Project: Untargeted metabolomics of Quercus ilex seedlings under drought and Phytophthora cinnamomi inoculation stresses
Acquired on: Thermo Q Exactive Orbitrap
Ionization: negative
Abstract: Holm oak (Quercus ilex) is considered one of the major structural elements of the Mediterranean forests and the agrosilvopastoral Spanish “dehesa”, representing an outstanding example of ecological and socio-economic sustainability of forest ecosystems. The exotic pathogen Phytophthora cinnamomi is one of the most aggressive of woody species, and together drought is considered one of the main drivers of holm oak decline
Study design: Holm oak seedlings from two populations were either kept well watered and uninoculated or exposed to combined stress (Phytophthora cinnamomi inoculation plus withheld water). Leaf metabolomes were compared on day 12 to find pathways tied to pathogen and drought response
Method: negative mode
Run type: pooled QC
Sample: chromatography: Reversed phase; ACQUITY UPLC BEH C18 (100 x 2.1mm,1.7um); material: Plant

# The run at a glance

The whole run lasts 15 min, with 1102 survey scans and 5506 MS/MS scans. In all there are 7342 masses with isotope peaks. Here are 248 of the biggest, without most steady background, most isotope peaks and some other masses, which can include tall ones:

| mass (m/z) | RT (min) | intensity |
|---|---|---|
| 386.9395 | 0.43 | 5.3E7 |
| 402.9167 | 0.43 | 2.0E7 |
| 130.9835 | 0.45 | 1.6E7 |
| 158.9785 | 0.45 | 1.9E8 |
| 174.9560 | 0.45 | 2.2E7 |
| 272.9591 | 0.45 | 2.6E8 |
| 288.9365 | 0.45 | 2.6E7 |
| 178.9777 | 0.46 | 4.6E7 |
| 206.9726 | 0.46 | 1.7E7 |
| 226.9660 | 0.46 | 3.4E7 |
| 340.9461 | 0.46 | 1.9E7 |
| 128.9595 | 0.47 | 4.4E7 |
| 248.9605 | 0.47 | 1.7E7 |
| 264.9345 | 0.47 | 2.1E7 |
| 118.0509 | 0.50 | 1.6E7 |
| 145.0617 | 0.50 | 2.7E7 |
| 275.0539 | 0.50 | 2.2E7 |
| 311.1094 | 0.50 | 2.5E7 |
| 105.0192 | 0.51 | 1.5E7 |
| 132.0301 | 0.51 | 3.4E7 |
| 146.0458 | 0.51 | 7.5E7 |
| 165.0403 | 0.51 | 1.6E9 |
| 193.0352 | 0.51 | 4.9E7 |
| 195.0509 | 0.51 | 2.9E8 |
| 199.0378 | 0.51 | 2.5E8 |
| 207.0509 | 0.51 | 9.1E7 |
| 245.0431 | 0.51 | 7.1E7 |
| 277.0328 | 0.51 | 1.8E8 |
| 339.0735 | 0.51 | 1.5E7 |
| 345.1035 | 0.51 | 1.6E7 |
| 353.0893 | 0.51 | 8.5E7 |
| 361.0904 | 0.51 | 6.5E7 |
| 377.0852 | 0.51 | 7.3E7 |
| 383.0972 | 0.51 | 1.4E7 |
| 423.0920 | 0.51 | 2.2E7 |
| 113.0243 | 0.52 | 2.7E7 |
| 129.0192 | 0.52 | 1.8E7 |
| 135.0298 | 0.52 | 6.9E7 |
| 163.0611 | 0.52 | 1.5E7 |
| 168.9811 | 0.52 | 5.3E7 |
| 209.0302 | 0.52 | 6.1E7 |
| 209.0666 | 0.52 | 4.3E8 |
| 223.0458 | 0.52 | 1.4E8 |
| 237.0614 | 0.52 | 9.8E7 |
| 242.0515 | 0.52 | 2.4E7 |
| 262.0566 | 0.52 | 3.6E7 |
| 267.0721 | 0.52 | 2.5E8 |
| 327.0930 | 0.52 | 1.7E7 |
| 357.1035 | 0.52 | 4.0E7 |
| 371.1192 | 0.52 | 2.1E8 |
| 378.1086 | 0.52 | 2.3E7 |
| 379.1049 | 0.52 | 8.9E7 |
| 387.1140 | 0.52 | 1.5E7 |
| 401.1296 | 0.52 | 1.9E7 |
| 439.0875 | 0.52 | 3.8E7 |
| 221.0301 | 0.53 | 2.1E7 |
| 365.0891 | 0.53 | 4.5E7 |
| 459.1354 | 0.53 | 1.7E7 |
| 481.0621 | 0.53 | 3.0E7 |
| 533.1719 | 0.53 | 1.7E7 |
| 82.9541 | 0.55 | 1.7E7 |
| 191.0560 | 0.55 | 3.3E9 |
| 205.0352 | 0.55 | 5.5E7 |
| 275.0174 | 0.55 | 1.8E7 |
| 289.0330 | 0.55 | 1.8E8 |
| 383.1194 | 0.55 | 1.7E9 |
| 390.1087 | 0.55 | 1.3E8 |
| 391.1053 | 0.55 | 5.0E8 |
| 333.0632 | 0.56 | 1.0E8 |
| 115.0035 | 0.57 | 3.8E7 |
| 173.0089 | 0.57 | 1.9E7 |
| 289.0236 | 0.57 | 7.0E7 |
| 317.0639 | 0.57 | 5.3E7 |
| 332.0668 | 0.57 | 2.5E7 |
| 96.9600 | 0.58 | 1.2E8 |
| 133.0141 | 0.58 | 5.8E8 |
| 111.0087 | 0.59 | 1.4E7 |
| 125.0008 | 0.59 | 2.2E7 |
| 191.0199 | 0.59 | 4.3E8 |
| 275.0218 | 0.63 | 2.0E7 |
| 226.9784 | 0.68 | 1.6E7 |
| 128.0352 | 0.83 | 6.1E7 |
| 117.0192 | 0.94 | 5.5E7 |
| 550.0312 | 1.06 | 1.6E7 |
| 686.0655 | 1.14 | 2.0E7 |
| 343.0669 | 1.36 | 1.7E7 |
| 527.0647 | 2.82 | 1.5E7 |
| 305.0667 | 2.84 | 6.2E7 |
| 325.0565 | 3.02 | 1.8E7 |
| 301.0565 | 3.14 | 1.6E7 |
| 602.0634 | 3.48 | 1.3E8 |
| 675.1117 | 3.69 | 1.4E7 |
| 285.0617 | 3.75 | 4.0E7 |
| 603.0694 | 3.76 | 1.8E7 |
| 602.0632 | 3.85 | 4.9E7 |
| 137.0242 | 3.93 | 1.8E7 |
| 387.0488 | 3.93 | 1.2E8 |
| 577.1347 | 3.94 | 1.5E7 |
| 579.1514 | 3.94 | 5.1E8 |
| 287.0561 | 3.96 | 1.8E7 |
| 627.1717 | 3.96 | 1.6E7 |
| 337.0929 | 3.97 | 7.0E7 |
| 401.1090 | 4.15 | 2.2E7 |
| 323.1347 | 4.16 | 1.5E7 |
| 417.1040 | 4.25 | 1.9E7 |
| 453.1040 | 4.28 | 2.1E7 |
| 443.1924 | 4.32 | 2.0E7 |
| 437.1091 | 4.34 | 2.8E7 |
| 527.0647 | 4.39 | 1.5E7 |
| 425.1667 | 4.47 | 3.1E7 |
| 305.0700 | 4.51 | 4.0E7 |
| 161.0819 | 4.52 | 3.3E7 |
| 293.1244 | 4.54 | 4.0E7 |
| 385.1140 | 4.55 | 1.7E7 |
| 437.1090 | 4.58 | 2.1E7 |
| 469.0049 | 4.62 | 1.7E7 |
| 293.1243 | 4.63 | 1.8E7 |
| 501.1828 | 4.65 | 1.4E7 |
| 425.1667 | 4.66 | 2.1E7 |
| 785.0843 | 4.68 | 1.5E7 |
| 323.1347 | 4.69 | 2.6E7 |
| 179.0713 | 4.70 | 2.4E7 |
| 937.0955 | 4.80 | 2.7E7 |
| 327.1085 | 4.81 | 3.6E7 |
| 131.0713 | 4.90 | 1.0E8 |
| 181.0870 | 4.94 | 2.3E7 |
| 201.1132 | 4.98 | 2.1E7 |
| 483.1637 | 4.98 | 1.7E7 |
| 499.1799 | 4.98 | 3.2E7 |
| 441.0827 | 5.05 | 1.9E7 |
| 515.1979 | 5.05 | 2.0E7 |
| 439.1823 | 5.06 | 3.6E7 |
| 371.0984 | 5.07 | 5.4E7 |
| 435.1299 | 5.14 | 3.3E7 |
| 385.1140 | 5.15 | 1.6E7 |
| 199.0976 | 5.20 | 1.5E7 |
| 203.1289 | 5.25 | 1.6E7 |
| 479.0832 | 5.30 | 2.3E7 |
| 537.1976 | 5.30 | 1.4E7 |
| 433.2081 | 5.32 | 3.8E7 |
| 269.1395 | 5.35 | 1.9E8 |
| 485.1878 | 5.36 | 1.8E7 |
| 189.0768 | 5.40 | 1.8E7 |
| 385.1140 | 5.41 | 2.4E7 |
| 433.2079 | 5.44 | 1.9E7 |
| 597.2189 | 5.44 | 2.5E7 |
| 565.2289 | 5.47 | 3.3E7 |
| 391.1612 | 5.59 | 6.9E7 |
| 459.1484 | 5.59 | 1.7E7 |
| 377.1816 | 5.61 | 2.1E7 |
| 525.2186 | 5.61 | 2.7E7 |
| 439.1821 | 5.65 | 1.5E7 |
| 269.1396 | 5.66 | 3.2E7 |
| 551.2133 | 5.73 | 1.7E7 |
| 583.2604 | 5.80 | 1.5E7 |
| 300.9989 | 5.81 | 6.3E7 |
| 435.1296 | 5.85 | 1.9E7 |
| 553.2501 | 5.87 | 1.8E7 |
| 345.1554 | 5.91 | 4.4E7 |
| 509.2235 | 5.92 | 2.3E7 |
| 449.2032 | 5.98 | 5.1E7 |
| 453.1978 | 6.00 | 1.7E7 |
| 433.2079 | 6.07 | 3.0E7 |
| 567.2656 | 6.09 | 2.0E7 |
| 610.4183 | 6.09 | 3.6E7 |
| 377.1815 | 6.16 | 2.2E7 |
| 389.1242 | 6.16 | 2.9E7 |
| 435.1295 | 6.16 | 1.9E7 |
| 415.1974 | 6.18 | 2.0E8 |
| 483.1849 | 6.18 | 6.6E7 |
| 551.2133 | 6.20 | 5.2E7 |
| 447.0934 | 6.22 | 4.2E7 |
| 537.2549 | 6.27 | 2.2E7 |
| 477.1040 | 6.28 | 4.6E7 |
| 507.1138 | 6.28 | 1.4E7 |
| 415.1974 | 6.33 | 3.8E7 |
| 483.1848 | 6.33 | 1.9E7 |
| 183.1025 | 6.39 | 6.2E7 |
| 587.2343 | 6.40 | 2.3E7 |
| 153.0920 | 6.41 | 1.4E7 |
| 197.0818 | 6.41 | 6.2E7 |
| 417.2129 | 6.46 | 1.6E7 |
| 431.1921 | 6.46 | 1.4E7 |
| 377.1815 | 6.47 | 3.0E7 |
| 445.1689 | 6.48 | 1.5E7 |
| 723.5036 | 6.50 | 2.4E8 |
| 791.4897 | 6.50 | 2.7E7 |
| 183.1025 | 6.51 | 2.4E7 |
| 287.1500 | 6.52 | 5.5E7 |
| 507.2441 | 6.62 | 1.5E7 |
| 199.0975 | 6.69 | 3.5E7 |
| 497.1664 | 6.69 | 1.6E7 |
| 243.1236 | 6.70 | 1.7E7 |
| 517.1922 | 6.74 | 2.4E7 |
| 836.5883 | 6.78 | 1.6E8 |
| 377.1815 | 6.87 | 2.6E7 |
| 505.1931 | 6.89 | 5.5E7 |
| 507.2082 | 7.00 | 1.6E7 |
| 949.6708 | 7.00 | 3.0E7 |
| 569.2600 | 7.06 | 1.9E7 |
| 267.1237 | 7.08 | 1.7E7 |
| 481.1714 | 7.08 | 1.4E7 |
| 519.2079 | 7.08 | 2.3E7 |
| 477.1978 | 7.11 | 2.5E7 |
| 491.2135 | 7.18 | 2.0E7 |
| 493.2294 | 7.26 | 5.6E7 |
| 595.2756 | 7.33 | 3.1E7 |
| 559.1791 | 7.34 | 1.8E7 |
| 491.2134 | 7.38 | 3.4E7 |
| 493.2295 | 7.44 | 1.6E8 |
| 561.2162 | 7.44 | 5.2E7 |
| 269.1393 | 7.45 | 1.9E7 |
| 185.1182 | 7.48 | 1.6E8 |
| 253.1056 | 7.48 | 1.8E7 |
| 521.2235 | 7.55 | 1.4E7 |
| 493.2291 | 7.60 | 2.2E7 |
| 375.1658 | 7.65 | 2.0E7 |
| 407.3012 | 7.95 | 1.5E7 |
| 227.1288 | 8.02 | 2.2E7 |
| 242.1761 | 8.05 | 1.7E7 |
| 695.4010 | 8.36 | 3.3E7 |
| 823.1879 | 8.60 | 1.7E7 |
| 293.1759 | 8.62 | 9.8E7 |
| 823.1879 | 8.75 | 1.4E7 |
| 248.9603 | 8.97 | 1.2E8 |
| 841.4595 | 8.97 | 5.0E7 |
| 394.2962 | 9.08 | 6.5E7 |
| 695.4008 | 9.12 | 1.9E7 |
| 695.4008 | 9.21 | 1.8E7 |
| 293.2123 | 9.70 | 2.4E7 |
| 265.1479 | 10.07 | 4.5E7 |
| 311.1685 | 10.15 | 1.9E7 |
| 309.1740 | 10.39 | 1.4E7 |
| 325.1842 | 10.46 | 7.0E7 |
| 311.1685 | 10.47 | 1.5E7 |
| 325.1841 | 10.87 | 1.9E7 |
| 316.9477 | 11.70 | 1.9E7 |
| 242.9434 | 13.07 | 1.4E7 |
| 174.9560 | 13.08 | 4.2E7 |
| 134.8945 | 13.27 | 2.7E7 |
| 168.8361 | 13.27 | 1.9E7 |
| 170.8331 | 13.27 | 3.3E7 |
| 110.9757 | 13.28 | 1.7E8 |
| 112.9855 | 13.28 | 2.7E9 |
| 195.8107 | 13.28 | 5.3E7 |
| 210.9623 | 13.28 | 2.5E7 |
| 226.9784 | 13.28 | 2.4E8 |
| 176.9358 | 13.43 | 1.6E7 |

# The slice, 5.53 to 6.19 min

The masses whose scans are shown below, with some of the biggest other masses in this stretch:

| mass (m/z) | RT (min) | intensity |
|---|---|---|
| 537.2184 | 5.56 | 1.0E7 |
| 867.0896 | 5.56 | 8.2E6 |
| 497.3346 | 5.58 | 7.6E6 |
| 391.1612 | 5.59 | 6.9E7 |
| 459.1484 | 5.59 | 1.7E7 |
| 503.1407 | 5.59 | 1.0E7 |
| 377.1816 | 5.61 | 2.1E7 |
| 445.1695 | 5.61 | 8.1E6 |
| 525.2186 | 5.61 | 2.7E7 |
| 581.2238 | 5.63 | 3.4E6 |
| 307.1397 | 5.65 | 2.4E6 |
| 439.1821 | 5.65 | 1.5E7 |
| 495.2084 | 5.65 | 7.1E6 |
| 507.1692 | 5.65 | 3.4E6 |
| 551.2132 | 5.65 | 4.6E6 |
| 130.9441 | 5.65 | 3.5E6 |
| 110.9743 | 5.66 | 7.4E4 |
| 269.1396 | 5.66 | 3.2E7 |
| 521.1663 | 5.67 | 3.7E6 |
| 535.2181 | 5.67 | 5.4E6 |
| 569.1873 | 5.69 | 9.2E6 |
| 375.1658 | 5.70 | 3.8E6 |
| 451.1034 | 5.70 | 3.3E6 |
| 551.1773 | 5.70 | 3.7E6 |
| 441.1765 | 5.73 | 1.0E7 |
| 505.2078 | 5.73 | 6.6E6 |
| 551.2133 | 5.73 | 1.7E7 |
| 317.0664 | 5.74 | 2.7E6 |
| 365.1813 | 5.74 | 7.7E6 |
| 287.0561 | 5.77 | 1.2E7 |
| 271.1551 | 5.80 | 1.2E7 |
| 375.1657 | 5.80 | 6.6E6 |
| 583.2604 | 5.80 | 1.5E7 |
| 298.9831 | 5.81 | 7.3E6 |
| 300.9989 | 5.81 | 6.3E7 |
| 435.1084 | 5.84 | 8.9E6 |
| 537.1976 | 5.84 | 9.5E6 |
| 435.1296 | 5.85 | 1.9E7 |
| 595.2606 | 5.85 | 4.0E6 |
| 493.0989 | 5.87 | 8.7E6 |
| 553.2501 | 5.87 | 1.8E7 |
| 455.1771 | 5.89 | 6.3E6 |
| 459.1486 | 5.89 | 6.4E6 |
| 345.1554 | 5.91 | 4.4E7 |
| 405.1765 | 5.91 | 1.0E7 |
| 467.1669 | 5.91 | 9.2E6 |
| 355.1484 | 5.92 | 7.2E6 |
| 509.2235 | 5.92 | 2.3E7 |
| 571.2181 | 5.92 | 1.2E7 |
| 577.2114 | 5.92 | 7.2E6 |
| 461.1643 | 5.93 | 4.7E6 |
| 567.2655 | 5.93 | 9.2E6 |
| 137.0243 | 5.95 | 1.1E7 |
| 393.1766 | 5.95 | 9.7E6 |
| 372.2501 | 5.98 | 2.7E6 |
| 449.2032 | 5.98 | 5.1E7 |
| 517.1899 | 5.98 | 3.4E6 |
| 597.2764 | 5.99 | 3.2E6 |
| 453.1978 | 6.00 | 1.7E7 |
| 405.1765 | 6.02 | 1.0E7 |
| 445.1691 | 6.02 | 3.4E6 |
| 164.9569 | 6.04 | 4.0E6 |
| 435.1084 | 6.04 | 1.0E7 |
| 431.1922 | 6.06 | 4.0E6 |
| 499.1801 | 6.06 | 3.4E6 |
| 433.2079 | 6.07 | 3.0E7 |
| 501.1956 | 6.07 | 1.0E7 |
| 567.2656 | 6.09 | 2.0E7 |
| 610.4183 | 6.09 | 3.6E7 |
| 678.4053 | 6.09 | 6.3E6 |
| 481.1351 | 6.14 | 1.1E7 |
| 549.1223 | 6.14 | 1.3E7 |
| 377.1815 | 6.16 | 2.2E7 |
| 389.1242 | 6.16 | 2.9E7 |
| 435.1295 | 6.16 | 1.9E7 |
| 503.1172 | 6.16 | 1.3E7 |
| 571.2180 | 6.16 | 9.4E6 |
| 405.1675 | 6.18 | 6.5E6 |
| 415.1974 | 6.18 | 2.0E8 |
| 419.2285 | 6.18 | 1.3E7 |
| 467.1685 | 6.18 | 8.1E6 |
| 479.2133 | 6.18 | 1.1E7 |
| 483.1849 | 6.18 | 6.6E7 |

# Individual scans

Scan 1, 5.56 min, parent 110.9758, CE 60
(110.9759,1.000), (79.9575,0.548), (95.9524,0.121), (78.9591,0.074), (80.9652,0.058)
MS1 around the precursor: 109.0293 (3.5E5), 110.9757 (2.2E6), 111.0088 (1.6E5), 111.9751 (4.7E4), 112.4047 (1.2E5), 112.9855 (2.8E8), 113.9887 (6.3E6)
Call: Reads as magnesium adduct ion (MgC3H3OS-). Estimated probability 0.68.

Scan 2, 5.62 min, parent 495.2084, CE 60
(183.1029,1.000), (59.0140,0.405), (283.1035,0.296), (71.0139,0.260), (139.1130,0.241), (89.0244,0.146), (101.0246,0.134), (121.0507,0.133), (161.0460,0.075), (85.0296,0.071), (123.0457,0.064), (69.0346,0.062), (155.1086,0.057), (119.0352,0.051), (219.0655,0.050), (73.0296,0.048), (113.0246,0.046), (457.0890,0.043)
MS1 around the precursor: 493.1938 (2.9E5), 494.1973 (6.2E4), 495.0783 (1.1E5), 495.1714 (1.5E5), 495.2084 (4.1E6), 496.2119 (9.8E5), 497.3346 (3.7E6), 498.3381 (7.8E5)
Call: Ion formula C21H35O13-; adduct and structure open. Estimated probability 0.99.
Fragment ions:
  59.0140 C2H3O2-
  69.0346 C4H5O-
  71.0139 C3H3O2-
  73.0296 C3H5O2-
  85.0296 C4H5O2-
  89.0244 C3H5O3-
  101.0246 C4H5O3-
  113.0246 C5H5O3-
  119.0352 C4H7O4-
  121.0507 C4H9O4-
  123.0457 C7H7O2-
  139.1130 C9H15O-
  155.1086 C9H15O2-
  161.0460 C6H9O5-
  183.1029 C10H15O3-
  219.0655 C12H11O4-
  283.1035 C10H19O9-

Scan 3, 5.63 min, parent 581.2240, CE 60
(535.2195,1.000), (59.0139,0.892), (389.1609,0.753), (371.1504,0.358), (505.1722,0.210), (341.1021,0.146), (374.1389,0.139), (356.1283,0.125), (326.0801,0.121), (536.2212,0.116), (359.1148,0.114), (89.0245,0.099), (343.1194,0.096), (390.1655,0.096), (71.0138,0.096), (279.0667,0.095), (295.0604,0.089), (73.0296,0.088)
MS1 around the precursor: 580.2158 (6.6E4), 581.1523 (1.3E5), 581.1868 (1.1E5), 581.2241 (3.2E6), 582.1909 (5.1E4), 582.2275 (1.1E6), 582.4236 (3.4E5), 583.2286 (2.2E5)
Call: Ion formula C28H37O13-; adduct and structure open. Estimated probability 1.00.
Fragment ions:
  59.0139 C2H3O2-
  71.0138 C3H3O2-
  73.0296 C3H5O2-
  89.0245 C3H5O3-
  279.0667 C17H11O4-
  326.0801 C18H14O6-•
  343.1194 C19H19O6-
  359.1148 C19H19O7-
  371.1504 C21H23O6-
  389.1609 C21H25O7-
  505.1722 C25H29O11-
  535.2195 C27H35O11-

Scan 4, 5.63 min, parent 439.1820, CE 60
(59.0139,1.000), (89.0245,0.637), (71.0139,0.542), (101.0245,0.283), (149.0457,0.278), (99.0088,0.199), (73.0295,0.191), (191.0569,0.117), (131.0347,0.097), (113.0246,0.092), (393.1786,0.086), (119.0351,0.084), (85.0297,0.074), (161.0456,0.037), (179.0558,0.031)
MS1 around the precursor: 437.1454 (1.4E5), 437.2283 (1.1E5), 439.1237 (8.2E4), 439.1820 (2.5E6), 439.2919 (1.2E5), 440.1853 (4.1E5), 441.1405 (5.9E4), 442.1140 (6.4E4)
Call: Ion formula C18H31O12-; adduct and structure open. Estimated probability 1.00.
Fragment ions:
  59.0139 C2H3O2-
  71.0139 C3H3O2-
  73.0295 C3H5O2-
  85.0297 C4H5O2-
  89.0245 C3H5O3-
  99.0088 C4H3O3-
  101.0245 C4H5O3-
  113.0246 C5H5O3-
  119.0351 C4H7O4-
  131.0347 C5H7O4-
  149.0457 C5H9O5-
  191.0569 C7H11O6-

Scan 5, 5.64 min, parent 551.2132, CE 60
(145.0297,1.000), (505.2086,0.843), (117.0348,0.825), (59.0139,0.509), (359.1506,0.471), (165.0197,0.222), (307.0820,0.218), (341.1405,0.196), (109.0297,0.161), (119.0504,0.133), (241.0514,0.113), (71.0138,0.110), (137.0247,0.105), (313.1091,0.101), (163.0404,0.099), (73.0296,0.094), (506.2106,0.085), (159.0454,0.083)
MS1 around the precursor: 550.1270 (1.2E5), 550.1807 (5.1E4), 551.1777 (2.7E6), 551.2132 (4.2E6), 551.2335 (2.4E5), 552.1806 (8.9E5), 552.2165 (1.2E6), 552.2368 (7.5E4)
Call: Ion formula C27H35O12-; adduct and structure open. Estimated probability 1.00.
Fragment ions:
  59.0139 C2H3O2-
  71.0138 C3H3O2-
  73.0296 C3H5O2-
  109.0297 C6H5O2-
  117.0348 C8H5O-
  119.0504 C8H7O-
  137.0247 C7H5O3-
  145.0297 C9H5O2-
  159.0454 C10H7O2-
  163.0404 C9H7O3-
  165.0197 C8H5O4-
  241.0514 C14H9O4-
  307.0820 C15H15O7-
  313.1091 C18H17O5-
  341.1405 C20H21O5-
  359.1506 C20H23O6-
  505.2086 C26H33O10-

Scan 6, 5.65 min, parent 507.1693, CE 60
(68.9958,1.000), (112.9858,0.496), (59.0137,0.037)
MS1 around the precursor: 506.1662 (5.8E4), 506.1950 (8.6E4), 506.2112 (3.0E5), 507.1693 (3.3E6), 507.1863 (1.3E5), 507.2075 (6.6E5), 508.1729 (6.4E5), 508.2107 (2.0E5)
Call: Ion formula C19H32NaO14-; adduct and structure open. This ion alone may not settle the call. Estimated probability 0.90.
Fragment ions:
  68.9958 CH2NaO2-
  112.9858 C2H2NaO4-

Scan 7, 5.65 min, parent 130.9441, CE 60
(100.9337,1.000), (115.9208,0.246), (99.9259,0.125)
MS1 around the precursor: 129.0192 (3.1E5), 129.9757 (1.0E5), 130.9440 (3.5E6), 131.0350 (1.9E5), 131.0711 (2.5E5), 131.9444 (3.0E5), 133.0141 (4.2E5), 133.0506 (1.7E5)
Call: Likely inorganic or metal-containing ion. Estimated probability 0.80.

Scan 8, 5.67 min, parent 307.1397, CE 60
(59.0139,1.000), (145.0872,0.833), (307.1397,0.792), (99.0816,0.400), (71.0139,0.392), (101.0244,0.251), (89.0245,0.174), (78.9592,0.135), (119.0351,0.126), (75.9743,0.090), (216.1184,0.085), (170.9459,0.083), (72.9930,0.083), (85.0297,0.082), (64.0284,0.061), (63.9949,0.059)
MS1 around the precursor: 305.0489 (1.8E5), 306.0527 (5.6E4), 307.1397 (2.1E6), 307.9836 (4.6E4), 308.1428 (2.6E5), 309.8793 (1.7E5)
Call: Ion formula C13H23O8-; adduct and structure open. Estimated probability 1.00. Likely class: Fatty Acyls.
Fragment ions:
  59.0139 C2H3O2-
  71.0139 C3H3O2-
  72.9930 C2HO3-
  85.0297 C4H5O2-
  89.0245 C3H5O3-
  99.0816 C6H11O-
  101.0244 C4H5O3-
  119.0351 C4H7O4-
  145.0872 C7H13O3-
  307.1397 C13H23O8- precursor

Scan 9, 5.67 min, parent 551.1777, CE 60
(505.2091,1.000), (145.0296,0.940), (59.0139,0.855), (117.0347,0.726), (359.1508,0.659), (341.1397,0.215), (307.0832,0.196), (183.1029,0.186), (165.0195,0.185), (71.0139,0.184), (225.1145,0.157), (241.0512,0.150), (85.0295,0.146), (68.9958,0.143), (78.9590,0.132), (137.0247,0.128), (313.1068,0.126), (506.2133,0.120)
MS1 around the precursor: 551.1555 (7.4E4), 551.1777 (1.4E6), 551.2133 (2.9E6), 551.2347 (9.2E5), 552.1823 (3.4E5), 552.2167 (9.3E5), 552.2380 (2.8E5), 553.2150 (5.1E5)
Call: Tentative composition C26H31O13-. Estimated probability 0.51. The spectrum may be mixed.
Fragment ions:
  59.0139 C2H3O2-
  71.0139 C3H3O2-
  85.0295 C4H5O2-
  117.0347 C8H5O-
  137.0247 C7H5O3-
  145.0296 C9H5O2-
  165.0195 C8H5O4-
  183.1029 C10H15O3-
  241.0512 C14H9O4-
  307.0832 C15H15O7-
  341.1397 C20H21O5-
  359.1508 C20H23O6-

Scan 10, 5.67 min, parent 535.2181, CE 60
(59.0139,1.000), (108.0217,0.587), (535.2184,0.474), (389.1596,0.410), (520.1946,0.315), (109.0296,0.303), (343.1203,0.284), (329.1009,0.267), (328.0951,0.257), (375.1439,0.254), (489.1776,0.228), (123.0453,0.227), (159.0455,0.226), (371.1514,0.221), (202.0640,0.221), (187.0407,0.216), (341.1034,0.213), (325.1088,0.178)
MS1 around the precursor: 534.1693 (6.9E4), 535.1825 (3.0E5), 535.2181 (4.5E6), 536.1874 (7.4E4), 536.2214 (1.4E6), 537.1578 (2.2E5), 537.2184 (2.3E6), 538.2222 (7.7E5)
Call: Comes out with scan 3, which has this ion among its fragments, so it may be a piece formed before the scan. From this scan alone: Tentatively COc1cc(C2c3c(cc(OC)c(O)c3OC)CC(CO)C2COC2OC(C)C(O)C(O)C2O)ccc1O or a related isomer (C27H36O11, [M-H]-). Estimated probability 0.51.
Fragment ions:
  59.0139 C2H3O2-
  108.0217 C6H4O2-•
  109.0296 C6H5O2-
  123.0453 C7H7O2-
  159.0455 C10H7O2-
  187.0407 C11H7O3-
  202.0640 C12H10O3-•
  325.1088 C19H17O5-
  328.0951 C18H16O6-•
  341.1034 C19H17O6-
  371.1514 C21H23O6-
  489.1776 C25H29O10-
  520.1946 C26H32O11-•
  535.2184 C27H35O11- precursor

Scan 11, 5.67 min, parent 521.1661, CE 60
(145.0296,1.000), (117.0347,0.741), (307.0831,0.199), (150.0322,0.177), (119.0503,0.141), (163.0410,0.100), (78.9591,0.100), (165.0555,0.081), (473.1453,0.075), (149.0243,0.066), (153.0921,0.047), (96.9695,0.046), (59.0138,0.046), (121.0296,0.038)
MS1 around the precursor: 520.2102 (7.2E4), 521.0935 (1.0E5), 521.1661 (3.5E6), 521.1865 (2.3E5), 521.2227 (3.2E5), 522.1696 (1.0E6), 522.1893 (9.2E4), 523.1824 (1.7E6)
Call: Likely formula C25H30O12 ([M-H]-, ion C25H29O12-). Estimated probability 0.99.
Fragment ions:
  59.0138 C2H3O2-
  117.0347 C8H5O-
  119.0503 C8H7O-
  145.0296 C9H5O2-
  149.0243 C8H5O3-
  150.0322 C8H6O3-•
  153.0921 C9H13O2-
  163.0410 C9H7O3-
  165.0555 C9H9O3-
  307.0831 C15H15O7-
  473.1453 C24H25O10-

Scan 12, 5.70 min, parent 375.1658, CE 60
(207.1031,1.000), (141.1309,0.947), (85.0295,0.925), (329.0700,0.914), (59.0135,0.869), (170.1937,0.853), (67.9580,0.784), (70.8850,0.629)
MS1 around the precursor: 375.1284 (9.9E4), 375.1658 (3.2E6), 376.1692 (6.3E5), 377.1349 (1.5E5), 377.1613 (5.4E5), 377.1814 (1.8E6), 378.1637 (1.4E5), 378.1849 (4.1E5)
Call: Tentative composition C17H27O9-. Much of the strong signal is not assigned to this ion.

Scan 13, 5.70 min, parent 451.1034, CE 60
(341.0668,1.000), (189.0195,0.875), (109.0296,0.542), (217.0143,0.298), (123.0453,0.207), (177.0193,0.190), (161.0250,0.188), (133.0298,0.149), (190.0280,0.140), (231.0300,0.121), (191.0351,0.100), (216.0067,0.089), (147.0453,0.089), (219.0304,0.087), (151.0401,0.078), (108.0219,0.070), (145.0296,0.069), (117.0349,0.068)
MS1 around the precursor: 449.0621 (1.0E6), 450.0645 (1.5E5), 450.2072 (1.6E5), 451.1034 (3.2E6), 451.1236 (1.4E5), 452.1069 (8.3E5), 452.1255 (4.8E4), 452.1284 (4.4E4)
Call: Likely formula C24H20O9 ([M-H]-, ion C24H19O9-). Estimated probability 0.98.
Fragment ions:
  109.0296 C6H5O2-
  117.0349 C8H5O-
  123.0453 C7H7O2-
  133.0298 C8H5O2-
  145.0296 C9H5O2-
  147.0453 C9H7O2-
  151.0401 C8H7O3-
  161.0250 C9H5O3-
  177.0193 C9H5O4-
  190.0280 C10H6O4-•
  191.0351 C10H7O4-
  219.0304 C11H7O5-
  231.0300 C12H7O5-
  341.0668 C18H13O7-

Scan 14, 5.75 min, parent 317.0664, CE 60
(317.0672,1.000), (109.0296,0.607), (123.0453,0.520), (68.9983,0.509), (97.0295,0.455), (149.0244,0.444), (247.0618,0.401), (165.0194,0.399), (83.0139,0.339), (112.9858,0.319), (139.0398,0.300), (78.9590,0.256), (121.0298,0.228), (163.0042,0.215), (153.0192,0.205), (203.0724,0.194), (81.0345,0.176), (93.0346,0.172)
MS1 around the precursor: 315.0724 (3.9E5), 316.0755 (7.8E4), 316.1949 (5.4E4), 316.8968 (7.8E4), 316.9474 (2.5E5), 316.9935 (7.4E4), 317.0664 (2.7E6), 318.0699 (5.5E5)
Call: Tentatively O=Cc1c(O)cc(O)c2c1OC(c1ccc(O)c(O)c1)C(O)C2 or a related isomer (C16H14O7, [M-H]-). Estimated probability 0.50. Likely class: Flavonoids.
Candidates for C16H14O7 [M-H]-, with the chance of each:
  29% O=Cc1c(O)cc(O)c2c1OC(c1ccc(O)c(O)c1)C(O)C2
  8% O=Cc1c(O)cc2c(c1O)CC(O)C(c1ccc(O)c(O)c1)O2
  3% Cc1c(O)cc2c(c1O)C(O)C(=O)C(c1ccc(O)c(O)c1)O2
  60% not listed
Fragment ions:
  68.9983 C3HO2-
  81.0345 C5H5O-
  83.0139 C4H3O2-
  93.0346 C6H5O-
  97.0295 C5H5O2-
  109.0296 C6H5O2-
  121.0298 C7H5O2-
  123.0453 C7H7O2-
  139.0398 C7H7O3-
  149.0244 C8H5O3-
  153.0192 C7H5O4-
  165.0194 C8H5O4-
  203.0724 C12H11O3-
  247.0618 C13H11O5-
  317.0672 C16H13O7- precursor

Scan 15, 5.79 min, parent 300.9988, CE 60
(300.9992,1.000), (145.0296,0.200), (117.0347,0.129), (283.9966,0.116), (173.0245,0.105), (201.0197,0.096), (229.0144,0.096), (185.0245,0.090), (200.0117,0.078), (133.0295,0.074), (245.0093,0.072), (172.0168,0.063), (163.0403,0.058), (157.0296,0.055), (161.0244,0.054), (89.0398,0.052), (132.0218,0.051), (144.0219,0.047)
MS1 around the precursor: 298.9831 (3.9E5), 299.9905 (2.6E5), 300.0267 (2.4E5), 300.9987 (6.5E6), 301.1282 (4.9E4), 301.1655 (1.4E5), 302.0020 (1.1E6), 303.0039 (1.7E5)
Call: Ion formula C14H5O8-; adduct and structure open.

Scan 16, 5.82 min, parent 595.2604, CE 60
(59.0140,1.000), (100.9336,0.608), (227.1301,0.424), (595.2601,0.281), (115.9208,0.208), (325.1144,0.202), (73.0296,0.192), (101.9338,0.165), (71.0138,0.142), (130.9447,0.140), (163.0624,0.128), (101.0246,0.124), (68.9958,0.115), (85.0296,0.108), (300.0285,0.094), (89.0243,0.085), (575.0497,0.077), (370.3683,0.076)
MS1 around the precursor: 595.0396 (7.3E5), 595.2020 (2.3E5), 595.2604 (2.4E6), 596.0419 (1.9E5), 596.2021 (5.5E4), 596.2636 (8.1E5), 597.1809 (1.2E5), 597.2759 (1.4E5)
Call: Likely formula C26H44O15 ([M-H]-, ion C26H43O15-).

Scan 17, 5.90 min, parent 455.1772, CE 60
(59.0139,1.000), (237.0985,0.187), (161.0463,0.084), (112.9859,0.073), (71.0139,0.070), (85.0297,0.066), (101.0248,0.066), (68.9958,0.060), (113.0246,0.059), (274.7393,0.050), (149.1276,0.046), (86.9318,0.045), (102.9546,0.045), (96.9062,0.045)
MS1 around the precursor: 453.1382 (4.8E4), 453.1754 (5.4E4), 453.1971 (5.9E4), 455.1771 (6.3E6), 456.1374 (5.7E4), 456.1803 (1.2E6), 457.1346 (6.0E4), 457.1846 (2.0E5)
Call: Tentative composition C18H31O13-. Estimated probability 0.79.
Fragment ions:
  59.0139 C2H3O2-
  71.0139 C3H3O2-
  85.0297 C4H5O2-
  101.0248 C4H5O3-
  113.0246 C5H5O3-
  161.0463 C6H9O5-
  237.0985 C9H17O7-

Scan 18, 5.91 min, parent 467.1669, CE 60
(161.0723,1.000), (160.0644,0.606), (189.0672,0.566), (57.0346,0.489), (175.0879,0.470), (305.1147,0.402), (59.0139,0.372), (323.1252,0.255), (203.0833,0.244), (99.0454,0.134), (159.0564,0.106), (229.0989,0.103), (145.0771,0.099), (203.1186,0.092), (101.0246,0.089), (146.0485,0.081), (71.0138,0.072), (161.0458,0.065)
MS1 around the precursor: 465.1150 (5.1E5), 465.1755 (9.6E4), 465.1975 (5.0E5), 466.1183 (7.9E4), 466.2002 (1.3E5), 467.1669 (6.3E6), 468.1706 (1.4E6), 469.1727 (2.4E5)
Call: Tentative composition C21H27N2O10-. Estimated probability 0.63.
Fragment ions:
  57.0346 C3H5O-
  59.0139 C2H3O2-
  71.0138 C3H3O2-
  99.0454 C5H7O2-
  101.0246 C4H5O3-
  145.0771 C9H9N2-
  159.0564 C9H7N2O-
  160.0644 C9H8N2O-•
  161.0458 C6H9O5-
  161.0723 C9H9N2O-
  175.0879 C10H11N2O-
  189.0672 C10H9N2O2-
  203.0833 C11H11N2O2-
  203.1186 C12H15N2O-
  229.0989 C13H13N2O2-
  305.1147 C15H17N2O5-
  323.1252 C15H19N2O6-

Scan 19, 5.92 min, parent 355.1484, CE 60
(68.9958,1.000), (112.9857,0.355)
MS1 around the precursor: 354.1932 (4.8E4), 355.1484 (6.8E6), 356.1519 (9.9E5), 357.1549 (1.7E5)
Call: Likely formula C12H22N2O3 ([M+CF3COO]-, ion C14H22F3N2O5-). This ion alone may not settle the call. Estimated probability 0.79.
Fragment ions:
  68.9958 CF3-
  112.9857 C2F3O2-

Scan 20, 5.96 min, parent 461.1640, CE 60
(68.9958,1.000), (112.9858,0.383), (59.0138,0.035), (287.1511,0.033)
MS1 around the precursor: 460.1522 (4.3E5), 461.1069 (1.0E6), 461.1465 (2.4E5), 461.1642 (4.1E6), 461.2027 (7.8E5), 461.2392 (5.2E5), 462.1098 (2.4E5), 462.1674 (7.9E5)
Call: Tentative composition C18H30NaO12-. This ion alone may not settle the call. Estimated probability 0.72.
Fragment ions:
  68.9958 CH2NaO2-
  112.9858 C2H2NaO4-

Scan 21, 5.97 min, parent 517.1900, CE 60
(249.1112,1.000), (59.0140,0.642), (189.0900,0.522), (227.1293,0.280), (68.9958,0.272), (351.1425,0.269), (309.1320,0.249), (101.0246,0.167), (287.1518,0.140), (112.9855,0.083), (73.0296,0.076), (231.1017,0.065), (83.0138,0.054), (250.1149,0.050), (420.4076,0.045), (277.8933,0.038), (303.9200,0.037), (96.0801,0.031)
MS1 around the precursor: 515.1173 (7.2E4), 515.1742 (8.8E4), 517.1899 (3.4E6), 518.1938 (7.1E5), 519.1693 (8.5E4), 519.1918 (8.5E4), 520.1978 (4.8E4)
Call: Likely formula C20H34O11 ([M-H+HCOONa]-, ion C21H34NaO13-). This ion alone may not settle the call. Estimated probability 0.79.
Fragment ions:
  59.0140 C2H3O2-
  68.9958 CH2NaO2-
  73.0296 C3H5O2-
  83.0138 C4H3O2-
  101.0246 C4H5O3-
  112.9855 C2H2NaO4-
  189.0900 C10H14NaO2-
  227.1293 C12H19O4-
  249.1112 C12H18NaO4-
  309.1320 C14H22NaO6-
  351.1425 C16H24NaO7-

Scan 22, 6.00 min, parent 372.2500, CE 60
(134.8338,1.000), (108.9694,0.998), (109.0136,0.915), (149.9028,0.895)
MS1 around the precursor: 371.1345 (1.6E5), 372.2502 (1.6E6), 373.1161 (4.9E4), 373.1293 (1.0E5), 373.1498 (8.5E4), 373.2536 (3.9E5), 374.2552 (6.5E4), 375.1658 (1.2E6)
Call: Tentative composition C18H34N3O5-. This scan alone may not settle the call. Much of the strong signal is not assigned to this ion.

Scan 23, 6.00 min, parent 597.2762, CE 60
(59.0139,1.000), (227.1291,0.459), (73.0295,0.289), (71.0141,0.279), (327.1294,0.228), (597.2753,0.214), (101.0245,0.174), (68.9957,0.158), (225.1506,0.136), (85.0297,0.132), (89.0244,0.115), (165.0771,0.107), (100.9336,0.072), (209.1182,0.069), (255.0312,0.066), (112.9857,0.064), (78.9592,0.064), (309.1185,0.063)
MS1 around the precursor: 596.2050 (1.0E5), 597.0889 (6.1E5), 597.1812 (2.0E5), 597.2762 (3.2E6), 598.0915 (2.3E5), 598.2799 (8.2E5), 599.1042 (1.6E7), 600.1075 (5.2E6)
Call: Tentative composition C26H45O15-. Estimated probability 0.87.
Fragment ions:
  59.0139 C2H3O2-
  71.0141 C3H3O2-
  73.0295 C3H5O2-
  85.0297 C4H5O2-
  89.0244 C3H5O3-
  101.0245 C4H5O3-
  165.0771 C6H13O5-
  209.1182 C12H17O3-
  225.1506 C13H21O3-
  227.1291 C12H19O4-
  309.1185 C12H21O9-
  327.1294 C12H23O10-
  597.2753 C26H45O15- precursor

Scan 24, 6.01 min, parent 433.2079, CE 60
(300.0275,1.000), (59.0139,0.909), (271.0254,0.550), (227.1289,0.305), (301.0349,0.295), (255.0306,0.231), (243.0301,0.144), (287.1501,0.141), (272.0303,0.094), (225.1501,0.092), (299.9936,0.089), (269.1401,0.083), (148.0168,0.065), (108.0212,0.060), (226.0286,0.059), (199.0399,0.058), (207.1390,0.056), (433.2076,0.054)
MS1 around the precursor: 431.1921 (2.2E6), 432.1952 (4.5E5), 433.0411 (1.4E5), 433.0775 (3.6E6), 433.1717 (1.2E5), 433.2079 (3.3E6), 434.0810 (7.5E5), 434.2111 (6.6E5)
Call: Ion formula C20H33O10-; adduct and structure open. Much of the strong signal is not assigned to this ion. The spectrum may be mixed.

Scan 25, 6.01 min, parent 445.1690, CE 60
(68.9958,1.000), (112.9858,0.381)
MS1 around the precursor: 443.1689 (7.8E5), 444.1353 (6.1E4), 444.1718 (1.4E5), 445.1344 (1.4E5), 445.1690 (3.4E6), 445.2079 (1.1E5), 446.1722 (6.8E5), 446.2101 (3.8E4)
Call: Tentative composition C18H30NaO11-. This ion alone may not settle the call. Estimated probability 0.77.
Fragment ions:
  68.9958 CH2NaO2-
  112.9858 C2H2NaO4-

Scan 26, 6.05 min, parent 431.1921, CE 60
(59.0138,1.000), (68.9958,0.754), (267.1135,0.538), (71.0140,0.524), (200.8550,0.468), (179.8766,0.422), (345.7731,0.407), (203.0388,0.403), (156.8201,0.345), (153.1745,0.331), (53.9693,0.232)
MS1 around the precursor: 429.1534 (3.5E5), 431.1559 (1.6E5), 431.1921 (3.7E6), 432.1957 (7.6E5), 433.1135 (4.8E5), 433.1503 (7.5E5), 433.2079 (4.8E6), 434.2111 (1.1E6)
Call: Tentative composition C20H31O10-. Much of the strong signal is not assigned to this ion.

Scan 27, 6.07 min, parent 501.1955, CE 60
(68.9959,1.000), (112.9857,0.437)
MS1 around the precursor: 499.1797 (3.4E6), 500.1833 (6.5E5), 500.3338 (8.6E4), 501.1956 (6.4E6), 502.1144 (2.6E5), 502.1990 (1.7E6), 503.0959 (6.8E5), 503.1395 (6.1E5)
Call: Likely formula C20H34O10 ([M-H+HCOONa]-, ion C21H34NaO12-). This ion alone may not settle the call. Estimated probability 0.89.
Fragment ions:
  68.9959 CH2NaO2-
  112.9857 C2H2NaO4-

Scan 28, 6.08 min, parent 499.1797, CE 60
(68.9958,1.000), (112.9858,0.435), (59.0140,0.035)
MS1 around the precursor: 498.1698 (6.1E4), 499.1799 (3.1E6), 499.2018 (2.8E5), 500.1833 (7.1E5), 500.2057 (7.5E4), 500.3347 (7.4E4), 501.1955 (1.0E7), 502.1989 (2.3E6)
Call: Tentative composition C21H32NaO12-. This ion alone may not settle the call. Estimated probability 0.72.
Fragment ions:
  68.9958 CH2NaO2-
  112.9858 C2H2NaO4-

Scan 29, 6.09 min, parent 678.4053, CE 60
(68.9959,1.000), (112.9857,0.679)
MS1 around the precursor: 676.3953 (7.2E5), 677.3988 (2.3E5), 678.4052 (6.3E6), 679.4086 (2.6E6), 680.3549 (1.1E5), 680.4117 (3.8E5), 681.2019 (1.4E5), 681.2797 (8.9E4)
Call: Tentative composition C32H57N5NaO9-. This ion alone may not settle the call. Estimated probability 0.78.
Fragment ions:
  68.9959 CH2NaO2-
  112.9857 C2H2NaO4-

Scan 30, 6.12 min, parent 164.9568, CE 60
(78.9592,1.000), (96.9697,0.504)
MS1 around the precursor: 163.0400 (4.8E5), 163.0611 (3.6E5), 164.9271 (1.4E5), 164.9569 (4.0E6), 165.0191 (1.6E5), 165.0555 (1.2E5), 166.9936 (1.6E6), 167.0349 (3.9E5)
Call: Likely formula CH5O6P ([M+Na-2H]-, ion CH3NaO6P-). This ion alone may not settle the call. Estimated probability 0.70.
Fragment ions:
  78.9592 O3P-
  96.9697 H2O4P-

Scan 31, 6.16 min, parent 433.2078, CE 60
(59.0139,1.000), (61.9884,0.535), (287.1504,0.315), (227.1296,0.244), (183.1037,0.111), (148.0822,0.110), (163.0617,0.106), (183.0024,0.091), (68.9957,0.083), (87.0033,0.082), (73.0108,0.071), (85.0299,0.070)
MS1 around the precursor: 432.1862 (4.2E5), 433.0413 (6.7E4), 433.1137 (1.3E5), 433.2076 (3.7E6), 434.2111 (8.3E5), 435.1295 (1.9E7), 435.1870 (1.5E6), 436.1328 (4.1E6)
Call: Comes out with scan 27, and the two masses fit one molecule, C20H34O10, as [M-H+HCOONa]- there and [M-H]- here. So this ion is probably C20H33O10-.
Fragment ions:
  59.0139 C2H3O2-
  85.0299 C4H5O2-
  163.0617 C6H11O5-
  183.1037 C10H15O3-
  227.1296 C12H19O4-
  287.1504 C14H23O6-

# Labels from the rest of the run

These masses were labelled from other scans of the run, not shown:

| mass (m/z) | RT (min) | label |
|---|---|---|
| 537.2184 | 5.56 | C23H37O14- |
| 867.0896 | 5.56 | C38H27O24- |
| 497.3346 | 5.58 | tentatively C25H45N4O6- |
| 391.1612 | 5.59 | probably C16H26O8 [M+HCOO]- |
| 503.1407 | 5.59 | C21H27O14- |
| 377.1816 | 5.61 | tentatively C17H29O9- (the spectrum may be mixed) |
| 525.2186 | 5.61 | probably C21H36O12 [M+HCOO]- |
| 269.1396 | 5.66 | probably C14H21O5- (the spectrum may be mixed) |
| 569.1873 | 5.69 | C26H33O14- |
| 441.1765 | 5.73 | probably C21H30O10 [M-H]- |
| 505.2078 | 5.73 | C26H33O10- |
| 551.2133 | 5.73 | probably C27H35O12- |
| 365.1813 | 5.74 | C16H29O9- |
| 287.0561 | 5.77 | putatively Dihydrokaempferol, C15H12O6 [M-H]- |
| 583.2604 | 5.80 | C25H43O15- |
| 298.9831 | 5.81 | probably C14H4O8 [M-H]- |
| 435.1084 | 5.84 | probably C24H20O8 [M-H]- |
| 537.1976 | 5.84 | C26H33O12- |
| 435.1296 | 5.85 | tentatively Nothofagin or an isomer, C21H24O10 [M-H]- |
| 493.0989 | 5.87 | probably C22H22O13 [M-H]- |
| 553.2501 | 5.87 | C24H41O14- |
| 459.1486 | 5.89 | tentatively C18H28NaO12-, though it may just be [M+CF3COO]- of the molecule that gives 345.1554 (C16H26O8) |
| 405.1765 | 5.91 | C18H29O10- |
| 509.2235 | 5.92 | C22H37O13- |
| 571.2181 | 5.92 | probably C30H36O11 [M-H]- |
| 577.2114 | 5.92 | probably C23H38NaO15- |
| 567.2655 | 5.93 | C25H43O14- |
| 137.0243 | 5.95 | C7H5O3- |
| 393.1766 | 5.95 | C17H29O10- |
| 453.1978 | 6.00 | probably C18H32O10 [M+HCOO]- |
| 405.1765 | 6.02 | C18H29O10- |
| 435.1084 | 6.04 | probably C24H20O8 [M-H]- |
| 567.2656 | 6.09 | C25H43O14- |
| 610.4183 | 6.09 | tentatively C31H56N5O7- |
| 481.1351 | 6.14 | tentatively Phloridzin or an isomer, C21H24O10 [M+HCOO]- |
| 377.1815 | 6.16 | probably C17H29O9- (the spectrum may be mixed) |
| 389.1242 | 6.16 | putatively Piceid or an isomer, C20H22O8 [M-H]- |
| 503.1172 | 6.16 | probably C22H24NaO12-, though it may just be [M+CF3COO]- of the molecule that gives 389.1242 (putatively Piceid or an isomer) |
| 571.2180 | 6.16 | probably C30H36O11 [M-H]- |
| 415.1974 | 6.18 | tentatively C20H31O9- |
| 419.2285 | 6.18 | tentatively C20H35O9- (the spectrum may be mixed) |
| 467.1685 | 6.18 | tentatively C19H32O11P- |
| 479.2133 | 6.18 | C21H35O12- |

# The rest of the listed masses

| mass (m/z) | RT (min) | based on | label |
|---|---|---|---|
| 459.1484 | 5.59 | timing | probably [M+HCOO+HCOONa]- of the molecule that gives 391.1612 (C16H26O8) |
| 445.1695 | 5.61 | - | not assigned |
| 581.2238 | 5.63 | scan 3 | C28H37O13- |
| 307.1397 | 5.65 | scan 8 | C13H23O8- |
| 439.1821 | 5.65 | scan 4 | C18H31O12- |
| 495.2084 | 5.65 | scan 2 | C21H35O13- |
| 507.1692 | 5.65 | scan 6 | probably C19H32NaO14- |
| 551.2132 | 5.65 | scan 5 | C27H35O12- |
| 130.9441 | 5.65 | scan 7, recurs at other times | probably an inorganic or metal-containing ion (perhaps background, or a peak's tail) |
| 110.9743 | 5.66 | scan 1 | probably a magnesium adduct ion |
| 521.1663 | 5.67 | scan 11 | probably C25H30O12 [M-H]- |
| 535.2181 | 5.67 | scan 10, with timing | tentatively COc1cc(C2c3c(cc(OC)c(O)c3OC)CC(CO)C2COC2OC(C)C(O)C(O)C2O)ccc1O or an isomer, C27H36O11 [M-H]-, though it may just be an in-source fragment of the molecule that gives 581.2238 (C28H37O13-) |
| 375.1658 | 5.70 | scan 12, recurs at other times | tentatively C17H27O9- (the spectrum may be mixed) (perhaps background, or a peak's tail) |
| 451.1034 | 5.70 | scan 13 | probably C24H20O9 [M-H]- |
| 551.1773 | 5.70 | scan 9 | tentatively C26H31O13- (the spectrum may be mixed) |
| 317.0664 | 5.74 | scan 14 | tentatively O=Cc1c(O)cc(O)c2c1OC(c1ccc(O)c(O)c1)C(O)C2 or an isomer, C16H14O7 [M-H]- |
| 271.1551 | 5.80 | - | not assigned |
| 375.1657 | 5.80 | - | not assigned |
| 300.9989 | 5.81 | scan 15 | probably C14H5O8- |
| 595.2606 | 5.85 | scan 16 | probably C26H44O15 [M-H]- |
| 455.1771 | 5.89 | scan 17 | tentatively C18H31O13- |
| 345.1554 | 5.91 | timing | probably [M-H]- of the molecule that gives 405.1765 (C16H26O8) |
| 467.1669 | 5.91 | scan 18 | tentatively C21H27N2O10- |
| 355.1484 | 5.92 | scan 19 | probably C12H22N2O3 [M+CF3COO]- |
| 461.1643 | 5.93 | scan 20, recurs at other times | tentatively C18H30NaO12- (perhaps background, or a peak's tail) |
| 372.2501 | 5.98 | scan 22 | tentatively C18H34N3O5- (the spectrum may be mixed) |
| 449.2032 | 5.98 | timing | probably [M-H]- of the molecule that gives 517.1899 (C20H34O11) |
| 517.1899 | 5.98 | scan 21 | probably C20H34O11 [M-H+HCOONa]- |
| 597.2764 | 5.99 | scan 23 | tentatively C26H45O15- |
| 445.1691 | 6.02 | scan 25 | tentatively C18H30NaO11- |
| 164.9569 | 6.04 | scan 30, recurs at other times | probably CH5O6P [M+Na-2H]- (perhaps background, or a peak's tail) |
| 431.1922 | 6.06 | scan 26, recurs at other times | tentatively C20H31O10- (the spectrum may be mixed) (perhaps background, or a peak's tail) |
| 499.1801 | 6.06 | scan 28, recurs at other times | tentatively C21H32NaO12- (perhaps background, or a peak's tail) |
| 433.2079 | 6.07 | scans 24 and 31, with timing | probably [M-H]- of the molecule that gives 501.1956 (C20H34O10) |
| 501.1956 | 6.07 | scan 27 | probably C20H34O10 [M-H+HCOONa]- |
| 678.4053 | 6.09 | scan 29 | tentatively C32H57N5NaO9- |
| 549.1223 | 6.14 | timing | probably [M+HCOO+HCOONa]- of the molecule that gives 481.1351 (tentatively Phloridzin or an isomer) |
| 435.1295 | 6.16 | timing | probably [M+HCOO]- of the molecule that gives 389.1242 (putatively Piceid or an isomer) |
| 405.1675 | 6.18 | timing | probably [M+Cl]- of the molecule that gives 415.1974 (tentatively C19H30O7) |
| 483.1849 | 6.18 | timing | probably [M+HCOO+HCOONa]- of the molecule that gives 415.1974 (tentatively C19H30O7) |

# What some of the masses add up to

- At 5.59 min, 2 masses probably come from one molecule, C16H26O8: 391.1612 [M+HCOO]- and 459.1484 [M+HCOO+HCOONa]-.
- At 5.91 min, 2 masses probably come from one molecule, C16H26O8: 405.1765 [M+CH3COO]- and 345.1554 [M-H]-.
- At 5.98 min, 2 masses probably come from one molecule, C20H34O11: 517.1899 [M-H+HCOONa]- and 449.2032 [M-H]-.
- At 6.07 min, 2 masses probably come from one molecule, C20H34O10: 501.1956 [M-H+HCOONa]- and 433.2079 [M-H]-.
- At 6.14 min, 2 masses probably come from one molecule, tentatively Phloridzin or an isomer (C21H24O10): 481.1351 [M+HCOO]- and 549.1223 [M+HCOO+HCOONa]-.
- At 6.16 min, 2 masses probably come from one molecule, putatively Piceid or an isomer (C20H22O8): 389.1242 [M-H]- and 435.1295 [M+HCOO]-.
- At 6.18 min, 3 masses probably come from one molecule, C19H30O7: 415.1974 [M+HCOO]-, 405.1675 [M+Cl]- and 483.1849 [M+HCOO+HCOONa]-.